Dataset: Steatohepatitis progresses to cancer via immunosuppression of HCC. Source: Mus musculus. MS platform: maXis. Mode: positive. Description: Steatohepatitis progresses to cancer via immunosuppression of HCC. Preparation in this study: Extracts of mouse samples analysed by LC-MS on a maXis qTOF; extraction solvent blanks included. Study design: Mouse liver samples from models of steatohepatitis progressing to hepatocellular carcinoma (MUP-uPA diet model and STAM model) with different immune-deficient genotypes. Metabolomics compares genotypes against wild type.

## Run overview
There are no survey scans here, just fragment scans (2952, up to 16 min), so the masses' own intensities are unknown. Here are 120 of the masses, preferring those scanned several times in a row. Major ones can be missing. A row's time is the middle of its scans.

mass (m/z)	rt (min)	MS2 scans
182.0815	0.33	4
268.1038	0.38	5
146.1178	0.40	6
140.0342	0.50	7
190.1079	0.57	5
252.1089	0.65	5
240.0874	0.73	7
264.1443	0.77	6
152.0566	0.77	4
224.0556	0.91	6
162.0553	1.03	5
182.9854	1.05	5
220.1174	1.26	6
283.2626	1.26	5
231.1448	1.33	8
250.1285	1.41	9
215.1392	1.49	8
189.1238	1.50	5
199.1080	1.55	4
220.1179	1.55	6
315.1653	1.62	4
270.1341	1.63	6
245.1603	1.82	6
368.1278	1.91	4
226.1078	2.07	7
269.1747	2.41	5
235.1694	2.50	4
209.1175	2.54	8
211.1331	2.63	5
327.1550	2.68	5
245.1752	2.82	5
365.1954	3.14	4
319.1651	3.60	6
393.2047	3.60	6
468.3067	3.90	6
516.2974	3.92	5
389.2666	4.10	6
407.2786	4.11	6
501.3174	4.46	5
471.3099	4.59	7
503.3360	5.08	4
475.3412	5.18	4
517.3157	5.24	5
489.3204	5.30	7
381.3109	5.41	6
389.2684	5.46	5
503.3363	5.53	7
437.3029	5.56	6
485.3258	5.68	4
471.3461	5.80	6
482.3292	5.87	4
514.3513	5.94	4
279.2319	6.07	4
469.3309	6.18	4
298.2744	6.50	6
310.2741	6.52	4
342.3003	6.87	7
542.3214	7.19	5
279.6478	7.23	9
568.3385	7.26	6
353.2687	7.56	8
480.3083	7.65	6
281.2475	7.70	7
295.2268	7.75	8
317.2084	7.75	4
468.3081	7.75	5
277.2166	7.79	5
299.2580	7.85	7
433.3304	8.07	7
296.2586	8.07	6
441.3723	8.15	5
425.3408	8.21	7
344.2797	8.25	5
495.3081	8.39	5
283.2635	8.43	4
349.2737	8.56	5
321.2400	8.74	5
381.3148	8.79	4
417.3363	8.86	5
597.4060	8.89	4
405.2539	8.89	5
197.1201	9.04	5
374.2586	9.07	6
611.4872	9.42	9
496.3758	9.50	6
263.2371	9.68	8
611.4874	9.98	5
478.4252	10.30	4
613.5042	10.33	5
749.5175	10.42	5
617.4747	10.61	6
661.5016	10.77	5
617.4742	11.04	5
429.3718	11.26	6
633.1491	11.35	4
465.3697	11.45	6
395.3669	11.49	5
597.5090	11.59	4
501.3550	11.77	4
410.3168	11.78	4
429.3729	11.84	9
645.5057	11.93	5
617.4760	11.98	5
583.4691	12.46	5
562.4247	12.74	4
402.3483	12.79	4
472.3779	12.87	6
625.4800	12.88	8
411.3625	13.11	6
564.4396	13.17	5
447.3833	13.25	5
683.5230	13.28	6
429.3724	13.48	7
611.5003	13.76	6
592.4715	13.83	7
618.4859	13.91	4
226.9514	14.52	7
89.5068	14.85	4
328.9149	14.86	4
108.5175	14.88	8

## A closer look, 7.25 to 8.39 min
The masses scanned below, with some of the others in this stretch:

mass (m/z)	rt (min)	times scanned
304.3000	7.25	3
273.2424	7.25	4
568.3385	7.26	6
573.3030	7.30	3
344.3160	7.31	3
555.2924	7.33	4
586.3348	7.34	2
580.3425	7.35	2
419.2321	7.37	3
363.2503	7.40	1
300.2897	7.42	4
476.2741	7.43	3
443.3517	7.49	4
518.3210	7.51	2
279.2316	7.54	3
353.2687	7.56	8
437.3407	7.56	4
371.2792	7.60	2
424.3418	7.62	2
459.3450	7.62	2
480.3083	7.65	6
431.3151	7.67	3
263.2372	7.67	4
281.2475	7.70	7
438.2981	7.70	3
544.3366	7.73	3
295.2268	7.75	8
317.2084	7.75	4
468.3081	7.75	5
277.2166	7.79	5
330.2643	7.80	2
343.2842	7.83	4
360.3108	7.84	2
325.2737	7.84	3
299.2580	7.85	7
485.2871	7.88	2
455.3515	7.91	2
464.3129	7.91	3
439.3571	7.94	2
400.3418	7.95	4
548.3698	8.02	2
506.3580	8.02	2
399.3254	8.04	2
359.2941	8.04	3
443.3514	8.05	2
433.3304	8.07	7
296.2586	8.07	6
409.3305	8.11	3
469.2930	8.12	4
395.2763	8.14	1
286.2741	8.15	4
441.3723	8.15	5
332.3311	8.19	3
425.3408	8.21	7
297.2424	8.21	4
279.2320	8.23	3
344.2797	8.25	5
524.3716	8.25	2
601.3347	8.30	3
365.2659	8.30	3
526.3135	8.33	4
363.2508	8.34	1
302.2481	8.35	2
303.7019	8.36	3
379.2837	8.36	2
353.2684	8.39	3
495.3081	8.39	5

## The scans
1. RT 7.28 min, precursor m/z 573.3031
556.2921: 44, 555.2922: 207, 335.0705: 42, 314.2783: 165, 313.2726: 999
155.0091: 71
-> Likely the lipid LPI 16:0 (C25H49O12P, [M+H]+).
Annotated peaks: 313.2726 C19H37O3+; 555.2922 C25H48O11P+ loss of H2O

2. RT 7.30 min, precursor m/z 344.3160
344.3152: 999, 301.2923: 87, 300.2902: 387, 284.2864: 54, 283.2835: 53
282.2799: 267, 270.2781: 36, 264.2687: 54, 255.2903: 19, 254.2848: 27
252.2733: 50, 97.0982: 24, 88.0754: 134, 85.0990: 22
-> Ion C20H42NO3+, likely [M+H]+ of C20H41NO3; structure open.
Annotated peaks: 88.0754 C4H10NO+; 254.2848 C17H36N+ loss of C3H6O3; 264.2687 C18H34N+; 270.2781 C17H36NO+ loss of C3H6O2; 282.2799 C18H36NO+ loss of C2H6O2; 300.2902 C18H38NO2+ loss of C2H4O; 344.3152 precursor
Ranked candidates for C20H41NO3 [M+H]+: 0.10 4-(hydroxymethyl)-2-methyl-6-tetradecyl-1,3-oxazinan-5-ol, CCCCCCCCCCCCCCC1OC(C)NC(CO)C1O; 0.90 other

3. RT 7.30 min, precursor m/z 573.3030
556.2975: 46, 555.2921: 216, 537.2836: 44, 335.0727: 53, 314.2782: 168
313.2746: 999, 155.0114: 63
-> Likely the lipid LPI 16:0 (C25H49O12P, [M+H]+).
Annotated peaks: 313.2746 C19H37O3+; 335.0727 C9H20O11P+; 537.2836 C25H46O10P+ loss of 2 H2O; 555.2921 C25H48O11P+ loss of H2O

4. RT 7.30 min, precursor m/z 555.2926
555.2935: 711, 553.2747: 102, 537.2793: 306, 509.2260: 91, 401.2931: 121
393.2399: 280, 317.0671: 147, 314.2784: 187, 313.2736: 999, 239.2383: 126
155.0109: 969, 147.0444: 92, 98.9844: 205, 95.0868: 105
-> Comes out with scan 1, and the two masses fit one molecule, C25H49O12P, as [M+H]+ there and [M+H-H2O]+ here. Tentatively the lipid LPI 16:0 (C25H49O12P, [M+H-H2O]+).
Annotated peaks: 98.9844 H4O4P+; 147.0444 C9H7O2+; 155.0109 C3H8O5P+; 313.2736 C19H37O3+; 393.2399 C19H38O6P+ loss of C6H10O5; 537.2793 C25H46O10P+ loss of H2O; 555.2935 precursor

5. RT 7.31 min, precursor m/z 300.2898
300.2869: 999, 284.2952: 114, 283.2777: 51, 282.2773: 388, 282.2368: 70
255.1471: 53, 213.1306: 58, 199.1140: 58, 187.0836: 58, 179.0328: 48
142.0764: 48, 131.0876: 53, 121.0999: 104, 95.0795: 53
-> Unassigned.

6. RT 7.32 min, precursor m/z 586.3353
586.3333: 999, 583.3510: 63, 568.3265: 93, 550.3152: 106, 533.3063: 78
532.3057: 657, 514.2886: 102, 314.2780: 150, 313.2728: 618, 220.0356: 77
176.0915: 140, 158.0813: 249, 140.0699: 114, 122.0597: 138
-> Ion C26H53NO11P+, likely [M+H]+ of C26H52NO11P; structure open.
Annotated peaks: 122.0597 C7H8NO+; 140.0699 C7H10NO2+; 158.0813 C7H12NO3+; 176.0915 C7H14NO4+; 220.0356 C11H8O5+•; 313.2728 C19H37O3+; 550.3152 C26H49NO9P+ loss of 2 H2O; 568.3265 C26H51NO10P+ loss of H2O; 586.3333 precursor

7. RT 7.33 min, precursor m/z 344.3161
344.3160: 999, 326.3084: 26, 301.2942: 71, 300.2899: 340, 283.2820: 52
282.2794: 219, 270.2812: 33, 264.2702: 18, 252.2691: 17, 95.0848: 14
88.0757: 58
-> Ion formula C20H42NO3+; adduct and structure open. This scan alone may not settle the call.
Annotated peaks: 88.0757 C4H10NO+; 95.0848 C7H11+; 252.2691 C17H34N+ loss of C3H8O3; 282.2794 C18H36NO+ loss of C2H6O2; 300.2899 C18H38NO2+ loss of C2H4O; 344.3160 precursor

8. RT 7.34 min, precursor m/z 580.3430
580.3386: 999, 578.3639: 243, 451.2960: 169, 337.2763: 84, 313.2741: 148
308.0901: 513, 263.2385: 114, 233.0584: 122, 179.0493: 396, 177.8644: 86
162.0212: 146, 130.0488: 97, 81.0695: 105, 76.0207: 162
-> Tentatively CC(C)=CCCC(C)=CCCC(C)=CCCC(C)=CCSCC(NC(=O)CCC(N)C(=O)O)C(=O)NCC(=O)O or a related isomer (C30H49N3O6S, [M+H]+). This scan alone may not settle the call.
Annotated peaks: 76.0207 C2H6NS+; 81.0695 C6H9+; 130.0488 C5H8NO3+; 179.0493 C13H7O+; 313.2741 C19H37O3+; 337.2763 C24H35N+•; 451.2960 C28H39N2O3+; 580.3386 precursor

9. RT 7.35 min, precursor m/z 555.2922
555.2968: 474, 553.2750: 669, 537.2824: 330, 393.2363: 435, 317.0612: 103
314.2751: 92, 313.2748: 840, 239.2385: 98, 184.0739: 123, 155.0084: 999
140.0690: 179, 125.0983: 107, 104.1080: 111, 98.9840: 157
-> Elutes with scan 1, and the two masses fit one molecule, C25H49O12P, as [M+H]+ there and [M+H-H2O]+ here. Going by this scan only: Ion formula probably C30H44NaO8+.

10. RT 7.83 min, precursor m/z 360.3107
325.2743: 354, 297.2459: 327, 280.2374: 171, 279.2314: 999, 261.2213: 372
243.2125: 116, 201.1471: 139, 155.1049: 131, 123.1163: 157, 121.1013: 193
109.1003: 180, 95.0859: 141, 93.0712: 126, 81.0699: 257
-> Ion C20H42NO4+, likely [M+NH4]+ of C20H38O4; structure open.
Annotated peaks: 81.0699 C6H9+; 95.0859 C7H11+; 109.1003 C8H13+; 121.1013 C9H13+; 123.1163 C9H15+; 261.2213 C18H29O+; 279.2314 C18H31O2+; 325.2743 C20H37O3+ loss of H2O + NH3

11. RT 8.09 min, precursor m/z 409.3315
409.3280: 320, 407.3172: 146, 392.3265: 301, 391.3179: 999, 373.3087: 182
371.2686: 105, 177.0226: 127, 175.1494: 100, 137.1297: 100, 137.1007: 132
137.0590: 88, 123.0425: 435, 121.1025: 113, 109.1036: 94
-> Ion formula probably C25H45O4+.

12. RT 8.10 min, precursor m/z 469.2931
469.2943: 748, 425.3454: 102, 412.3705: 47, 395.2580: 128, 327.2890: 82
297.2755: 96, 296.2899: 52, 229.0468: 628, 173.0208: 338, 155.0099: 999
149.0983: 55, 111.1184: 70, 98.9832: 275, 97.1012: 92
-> Tentatively the lipid LPG O-16:1 (C22H45O8P, [M+H]+). This scan alone may not settle the call.
Annotated peaks: 97.1012 C7H13+; 98.9832 H4O4P+; 155.0099 C3H8O5P+; 173.0208 C3H10O6P+; 229.0468 C6H14O7P+; 327.2890 C20H39O3+ loss of C2H7O5P; 469.2943 precursor

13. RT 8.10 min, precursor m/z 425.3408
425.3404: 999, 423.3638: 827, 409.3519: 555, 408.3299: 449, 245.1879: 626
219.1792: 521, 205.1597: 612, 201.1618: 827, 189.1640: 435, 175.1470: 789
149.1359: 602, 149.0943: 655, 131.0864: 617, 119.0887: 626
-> Ion formula probably C29H45O2+.

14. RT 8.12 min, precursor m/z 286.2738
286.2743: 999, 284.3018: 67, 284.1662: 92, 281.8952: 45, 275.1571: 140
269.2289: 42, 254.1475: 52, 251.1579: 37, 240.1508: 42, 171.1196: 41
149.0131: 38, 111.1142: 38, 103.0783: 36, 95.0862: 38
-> Ion formula probably C17H36NO2+.

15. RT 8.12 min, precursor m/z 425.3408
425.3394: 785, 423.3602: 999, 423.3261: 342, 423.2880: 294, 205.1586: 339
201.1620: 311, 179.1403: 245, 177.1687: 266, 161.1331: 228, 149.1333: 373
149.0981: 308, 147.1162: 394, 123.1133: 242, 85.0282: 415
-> Ion formula probably C29H45O2+. Much of the strong signal is not assigned to this ion.

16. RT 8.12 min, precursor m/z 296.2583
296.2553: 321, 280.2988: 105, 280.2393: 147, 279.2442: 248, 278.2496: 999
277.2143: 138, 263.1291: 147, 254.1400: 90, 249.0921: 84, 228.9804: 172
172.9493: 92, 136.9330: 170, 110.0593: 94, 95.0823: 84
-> Ion formula C18H34NO2+; adduct and structure open.

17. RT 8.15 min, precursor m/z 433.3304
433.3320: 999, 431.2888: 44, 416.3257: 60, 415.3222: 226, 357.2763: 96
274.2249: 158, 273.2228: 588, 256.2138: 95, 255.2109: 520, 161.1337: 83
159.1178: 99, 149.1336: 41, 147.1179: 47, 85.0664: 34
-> Ion formula C27H45O4+; adduct and structure open. This scan alone may not settle the call.

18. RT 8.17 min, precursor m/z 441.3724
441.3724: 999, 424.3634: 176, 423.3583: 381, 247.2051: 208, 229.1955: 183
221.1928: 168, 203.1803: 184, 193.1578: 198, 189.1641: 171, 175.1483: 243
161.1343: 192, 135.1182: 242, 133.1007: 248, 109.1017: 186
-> Ion formula C30H49O2+; adduct and structure open. Class: Prenol lipids.
Annotated peaks: 109.1017 C8H13+; 133.1007 C10H13+; 175.1483 C13H19+; 189.1641 C14H21+; 193.1578 C13H21O+; 229.1955 C17H25+; 247.2051 C17H27O+ loss of C13H22O; 441.3724 precursor

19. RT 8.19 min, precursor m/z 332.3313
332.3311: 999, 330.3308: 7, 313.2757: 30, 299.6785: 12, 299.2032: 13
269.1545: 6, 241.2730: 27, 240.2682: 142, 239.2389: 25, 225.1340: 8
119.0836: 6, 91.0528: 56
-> Tentatively Benzyl-dimethyl-tetradecylammonium, CCCCCCCCCCCCCC[N+](C)(C)Cc1ccccc1 or a related isomer (C23H42N, [M]+). Class: Benzene and substituted derivatives. This scan alone may not settle the call.
Annotated peaks: 240.2682 C16H34N+ loss of C7H8; 332.3311 precursor

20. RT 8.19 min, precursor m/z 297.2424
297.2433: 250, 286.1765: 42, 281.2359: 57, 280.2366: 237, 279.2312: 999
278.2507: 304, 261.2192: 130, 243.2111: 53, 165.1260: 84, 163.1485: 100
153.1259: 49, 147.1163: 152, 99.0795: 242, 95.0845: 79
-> Ion formula C18H33O3+; adduct and structure open. This scan alone may not settle the call.
Annotated peaks: 95.0845 C7H11+; 99.0795 C6H11O+ loss of C12H22O2; 147.1163 C11H15+; 163.1485 C12H19+ loss of C6H14O3; 243.2111 C18H27+ loss of 3 H2O; 279.2312 C18H31O2+ loss of H2O; 297.2433 precursor

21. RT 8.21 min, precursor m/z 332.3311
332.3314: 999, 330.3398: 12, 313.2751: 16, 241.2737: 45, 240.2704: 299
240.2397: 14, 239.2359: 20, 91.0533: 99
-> Ion formula C23H42N+; adduct and structure open. This scan alone may not settle the call.

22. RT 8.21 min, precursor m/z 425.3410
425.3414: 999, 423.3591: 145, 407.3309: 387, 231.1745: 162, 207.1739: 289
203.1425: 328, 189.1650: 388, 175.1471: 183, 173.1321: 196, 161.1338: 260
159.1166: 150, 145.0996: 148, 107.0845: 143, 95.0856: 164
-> Ion C29H45O2+, likely [M+H]+ of C29H44O2; structure open.
Annotated peaks: 95.0856 C7H11+; 107.0845 C8H11+; 159.1166 C12H15+; 173.1321 C13H17+; 175.1471 C13H19+; 203.1425 C14H19O+; 207.1739 C14H23O+; 231.1745 C16H23O+ loss of C13H22O; 407.3309 C29H43O+ loss of H2O; 425.3414 precursor

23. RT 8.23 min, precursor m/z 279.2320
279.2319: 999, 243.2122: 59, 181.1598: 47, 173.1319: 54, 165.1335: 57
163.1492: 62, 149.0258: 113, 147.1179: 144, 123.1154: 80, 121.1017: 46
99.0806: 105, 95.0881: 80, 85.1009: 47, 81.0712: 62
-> Ion formula C18H31O2+; adduct and structure open. May be an in-source fragment.

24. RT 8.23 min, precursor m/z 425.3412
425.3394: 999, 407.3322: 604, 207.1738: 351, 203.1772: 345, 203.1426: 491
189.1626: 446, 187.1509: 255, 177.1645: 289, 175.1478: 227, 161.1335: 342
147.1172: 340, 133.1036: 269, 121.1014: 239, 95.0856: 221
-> Ion C29H45O2+, likely [M+H]+ of C29H44O2; structure open.
Annotated peaks: 95.0856 C7H11+; 121.1014 C9H13+; 147.1172 C11H15+; 175.1478 C13H19+; 177.1645 C13H21+; 189.1626 C14H21+; 203.1426 C14H19O+; 207.1738 C14H23O+; 407.3322 C29H43O+ loss of H2O; 425.3394 precursor

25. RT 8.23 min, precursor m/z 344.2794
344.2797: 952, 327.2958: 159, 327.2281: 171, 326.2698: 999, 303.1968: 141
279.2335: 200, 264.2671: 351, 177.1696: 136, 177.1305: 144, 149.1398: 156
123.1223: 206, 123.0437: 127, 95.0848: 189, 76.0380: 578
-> Ion formula C19H38NO4+; adduct and structure open.

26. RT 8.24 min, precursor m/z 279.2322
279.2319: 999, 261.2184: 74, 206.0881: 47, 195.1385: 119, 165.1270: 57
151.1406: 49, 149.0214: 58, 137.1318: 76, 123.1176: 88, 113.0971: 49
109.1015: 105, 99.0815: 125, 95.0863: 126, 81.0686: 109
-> Ion formula C18H31O2+; adduct and structure open. May be an in-source fragment.

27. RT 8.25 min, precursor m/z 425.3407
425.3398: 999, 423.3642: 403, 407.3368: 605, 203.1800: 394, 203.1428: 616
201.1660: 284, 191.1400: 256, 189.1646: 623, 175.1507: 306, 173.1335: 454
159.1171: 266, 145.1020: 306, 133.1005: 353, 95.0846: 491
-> Ion formula C29H45O2+; adduct and structure open. This scan alone may not settle the call.
Annotated peaks: 95.0846 C7H11+; 133.1005 C10H13+; 145.1020 C11H13+; 159.1171 C12H15+; 189.1646 C14H21+; 203.1428 C14H19O+; 203.1800 C15H23+; 425.3398 precursor

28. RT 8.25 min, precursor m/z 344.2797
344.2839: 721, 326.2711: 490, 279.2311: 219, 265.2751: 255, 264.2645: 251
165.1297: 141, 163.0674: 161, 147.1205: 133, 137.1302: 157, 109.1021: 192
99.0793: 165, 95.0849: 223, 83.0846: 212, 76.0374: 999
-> Small ions: 95.0849 C7H11+.

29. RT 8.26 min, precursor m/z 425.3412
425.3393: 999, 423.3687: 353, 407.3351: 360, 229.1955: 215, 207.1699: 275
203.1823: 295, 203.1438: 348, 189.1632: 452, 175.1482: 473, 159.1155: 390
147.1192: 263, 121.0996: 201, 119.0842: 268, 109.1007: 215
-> Small ions: 109.1007 C8H13+.

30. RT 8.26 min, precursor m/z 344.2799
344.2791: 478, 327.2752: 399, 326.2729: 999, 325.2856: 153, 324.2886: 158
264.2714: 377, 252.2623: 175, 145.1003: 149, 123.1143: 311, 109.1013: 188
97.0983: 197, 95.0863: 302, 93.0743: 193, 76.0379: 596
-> Ion formula C19H38NO4+; adduct and structure open.

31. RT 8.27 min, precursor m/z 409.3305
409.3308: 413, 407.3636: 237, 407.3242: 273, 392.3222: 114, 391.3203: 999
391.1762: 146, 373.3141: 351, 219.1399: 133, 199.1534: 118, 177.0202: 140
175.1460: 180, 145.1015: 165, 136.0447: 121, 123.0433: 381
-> Ion formula C25H45O4+; adduct and structure open.

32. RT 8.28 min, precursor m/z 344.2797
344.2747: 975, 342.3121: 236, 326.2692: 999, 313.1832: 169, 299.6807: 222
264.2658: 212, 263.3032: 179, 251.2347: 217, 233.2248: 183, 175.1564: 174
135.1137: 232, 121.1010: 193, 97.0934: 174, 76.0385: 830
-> Precursor loses H2O to 326.2692. Formula candidates: C19H38NO4+, score 0.87. The first would be C19H37NO4 as [M+H]+. Under C19H38NO4+: fragment formulas: 326.2692 C19H36NO3+, 121.1010 C9H13+, 76.0385 C2H6NO2+. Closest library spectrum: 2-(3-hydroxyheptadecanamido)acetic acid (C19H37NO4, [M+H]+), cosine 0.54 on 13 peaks; too weak to name it.

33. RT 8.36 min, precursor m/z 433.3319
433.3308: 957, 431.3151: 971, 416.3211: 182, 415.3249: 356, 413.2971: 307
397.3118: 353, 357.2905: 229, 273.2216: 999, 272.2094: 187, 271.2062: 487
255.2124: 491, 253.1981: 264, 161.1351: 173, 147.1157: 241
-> Ion formula C27H45O4+; adduct and structure open. This scan alone may not settle the call.

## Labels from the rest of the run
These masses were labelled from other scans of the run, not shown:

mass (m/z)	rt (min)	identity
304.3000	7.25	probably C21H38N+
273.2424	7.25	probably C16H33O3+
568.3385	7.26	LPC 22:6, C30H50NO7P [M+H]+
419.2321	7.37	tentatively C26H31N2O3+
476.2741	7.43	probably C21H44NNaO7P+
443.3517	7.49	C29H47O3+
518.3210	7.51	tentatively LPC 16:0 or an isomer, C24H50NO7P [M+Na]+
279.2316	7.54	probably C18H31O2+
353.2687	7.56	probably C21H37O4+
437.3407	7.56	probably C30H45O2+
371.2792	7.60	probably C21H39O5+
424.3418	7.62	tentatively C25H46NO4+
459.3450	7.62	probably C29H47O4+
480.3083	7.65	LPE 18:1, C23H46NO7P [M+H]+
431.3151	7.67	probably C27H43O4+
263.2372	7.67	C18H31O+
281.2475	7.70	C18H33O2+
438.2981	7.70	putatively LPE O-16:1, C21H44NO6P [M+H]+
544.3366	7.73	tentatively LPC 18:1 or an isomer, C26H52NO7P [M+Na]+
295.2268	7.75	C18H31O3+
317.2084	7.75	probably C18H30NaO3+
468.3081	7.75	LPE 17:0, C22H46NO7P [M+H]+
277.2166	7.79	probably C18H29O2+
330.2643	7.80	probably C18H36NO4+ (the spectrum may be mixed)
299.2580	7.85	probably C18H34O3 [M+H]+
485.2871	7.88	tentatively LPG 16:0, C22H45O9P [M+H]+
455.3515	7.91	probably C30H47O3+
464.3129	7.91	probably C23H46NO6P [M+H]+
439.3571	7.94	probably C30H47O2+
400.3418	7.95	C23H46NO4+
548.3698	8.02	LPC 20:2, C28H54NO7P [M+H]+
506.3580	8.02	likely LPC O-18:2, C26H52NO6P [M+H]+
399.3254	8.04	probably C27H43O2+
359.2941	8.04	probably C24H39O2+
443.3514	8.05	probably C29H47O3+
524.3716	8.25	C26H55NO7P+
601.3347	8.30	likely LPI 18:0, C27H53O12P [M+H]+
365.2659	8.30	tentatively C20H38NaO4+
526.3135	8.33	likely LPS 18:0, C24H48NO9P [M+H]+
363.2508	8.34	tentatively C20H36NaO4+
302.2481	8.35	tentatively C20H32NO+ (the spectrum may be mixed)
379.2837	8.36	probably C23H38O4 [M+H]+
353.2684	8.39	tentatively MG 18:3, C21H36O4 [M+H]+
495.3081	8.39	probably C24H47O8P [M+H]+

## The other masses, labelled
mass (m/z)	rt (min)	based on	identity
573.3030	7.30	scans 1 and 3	likely LPI 16:0, C25H49O12P [M+H]+
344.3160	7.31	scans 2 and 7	probably C20H41NO3 [M+H]+
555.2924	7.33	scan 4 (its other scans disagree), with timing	probably [M+H-H2O]+ of the molecule that gives 573.3030 (likely LPI 16:0)
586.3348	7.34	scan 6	probably C26H52NO11P [M+H]+
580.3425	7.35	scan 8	tentatively CC(C)=CCCC(C)=CCCC(C)=CCCC(C)=CCSCC(NC(=O)CCC(N)C(=O)O)C(=O)NCC(=O)O or an isomer, C30H49N3O6S [M+H]+
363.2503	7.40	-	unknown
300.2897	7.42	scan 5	unknown
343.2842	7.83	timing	probably [M+H]+ of the molecule that gives 360.3108 (C20H38O4)
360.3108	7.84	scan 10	probably C20H38O4 [M+NH4]+
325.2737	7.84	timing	probably [M+H-H2O]+ of the molecule that gives 360.3108 (C20H38O4)
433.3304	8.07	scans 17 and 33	probably C27H45O4+
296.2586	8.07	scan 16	probably C18H34NO2+
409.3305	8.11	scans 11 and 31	tentatively C25H45O4+
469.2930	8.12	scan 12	tentatively LPG O-16:1, C22H45O8P [M+H]+
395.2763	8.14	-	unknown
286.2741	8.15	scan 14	tentatively C17H36NO2+
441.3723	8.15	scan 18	C30H49O2+
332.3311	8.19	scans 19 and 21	tentatively Benzyl-dimethyl-tetradecylammonium or an isomer, C23H42N [M]+, usually a lab contaminant
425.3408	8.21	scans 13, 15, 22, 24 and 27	probably C29H44O2 [M+H]+
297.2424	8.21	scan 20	probably C18H33O3+
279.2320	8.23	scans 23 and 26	probably C18H31O2+
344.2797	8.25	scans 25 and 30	probably C19H38NO4+
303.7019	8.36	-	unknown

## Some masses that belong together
- At 7.30 min, 2 masses probably come from one molecule, likely LPI 16:0 (C25H49O12P): 573.3030 [M+H]+ and 555.2924 [M+H-H2O]+.
- At 7.84 min, 3 masses probably come from one molecule, C20H38O4: 360.3108 [M+NH4]+, 343.2842 [M+H]+ and 325.2737 [M+H-H2O]+.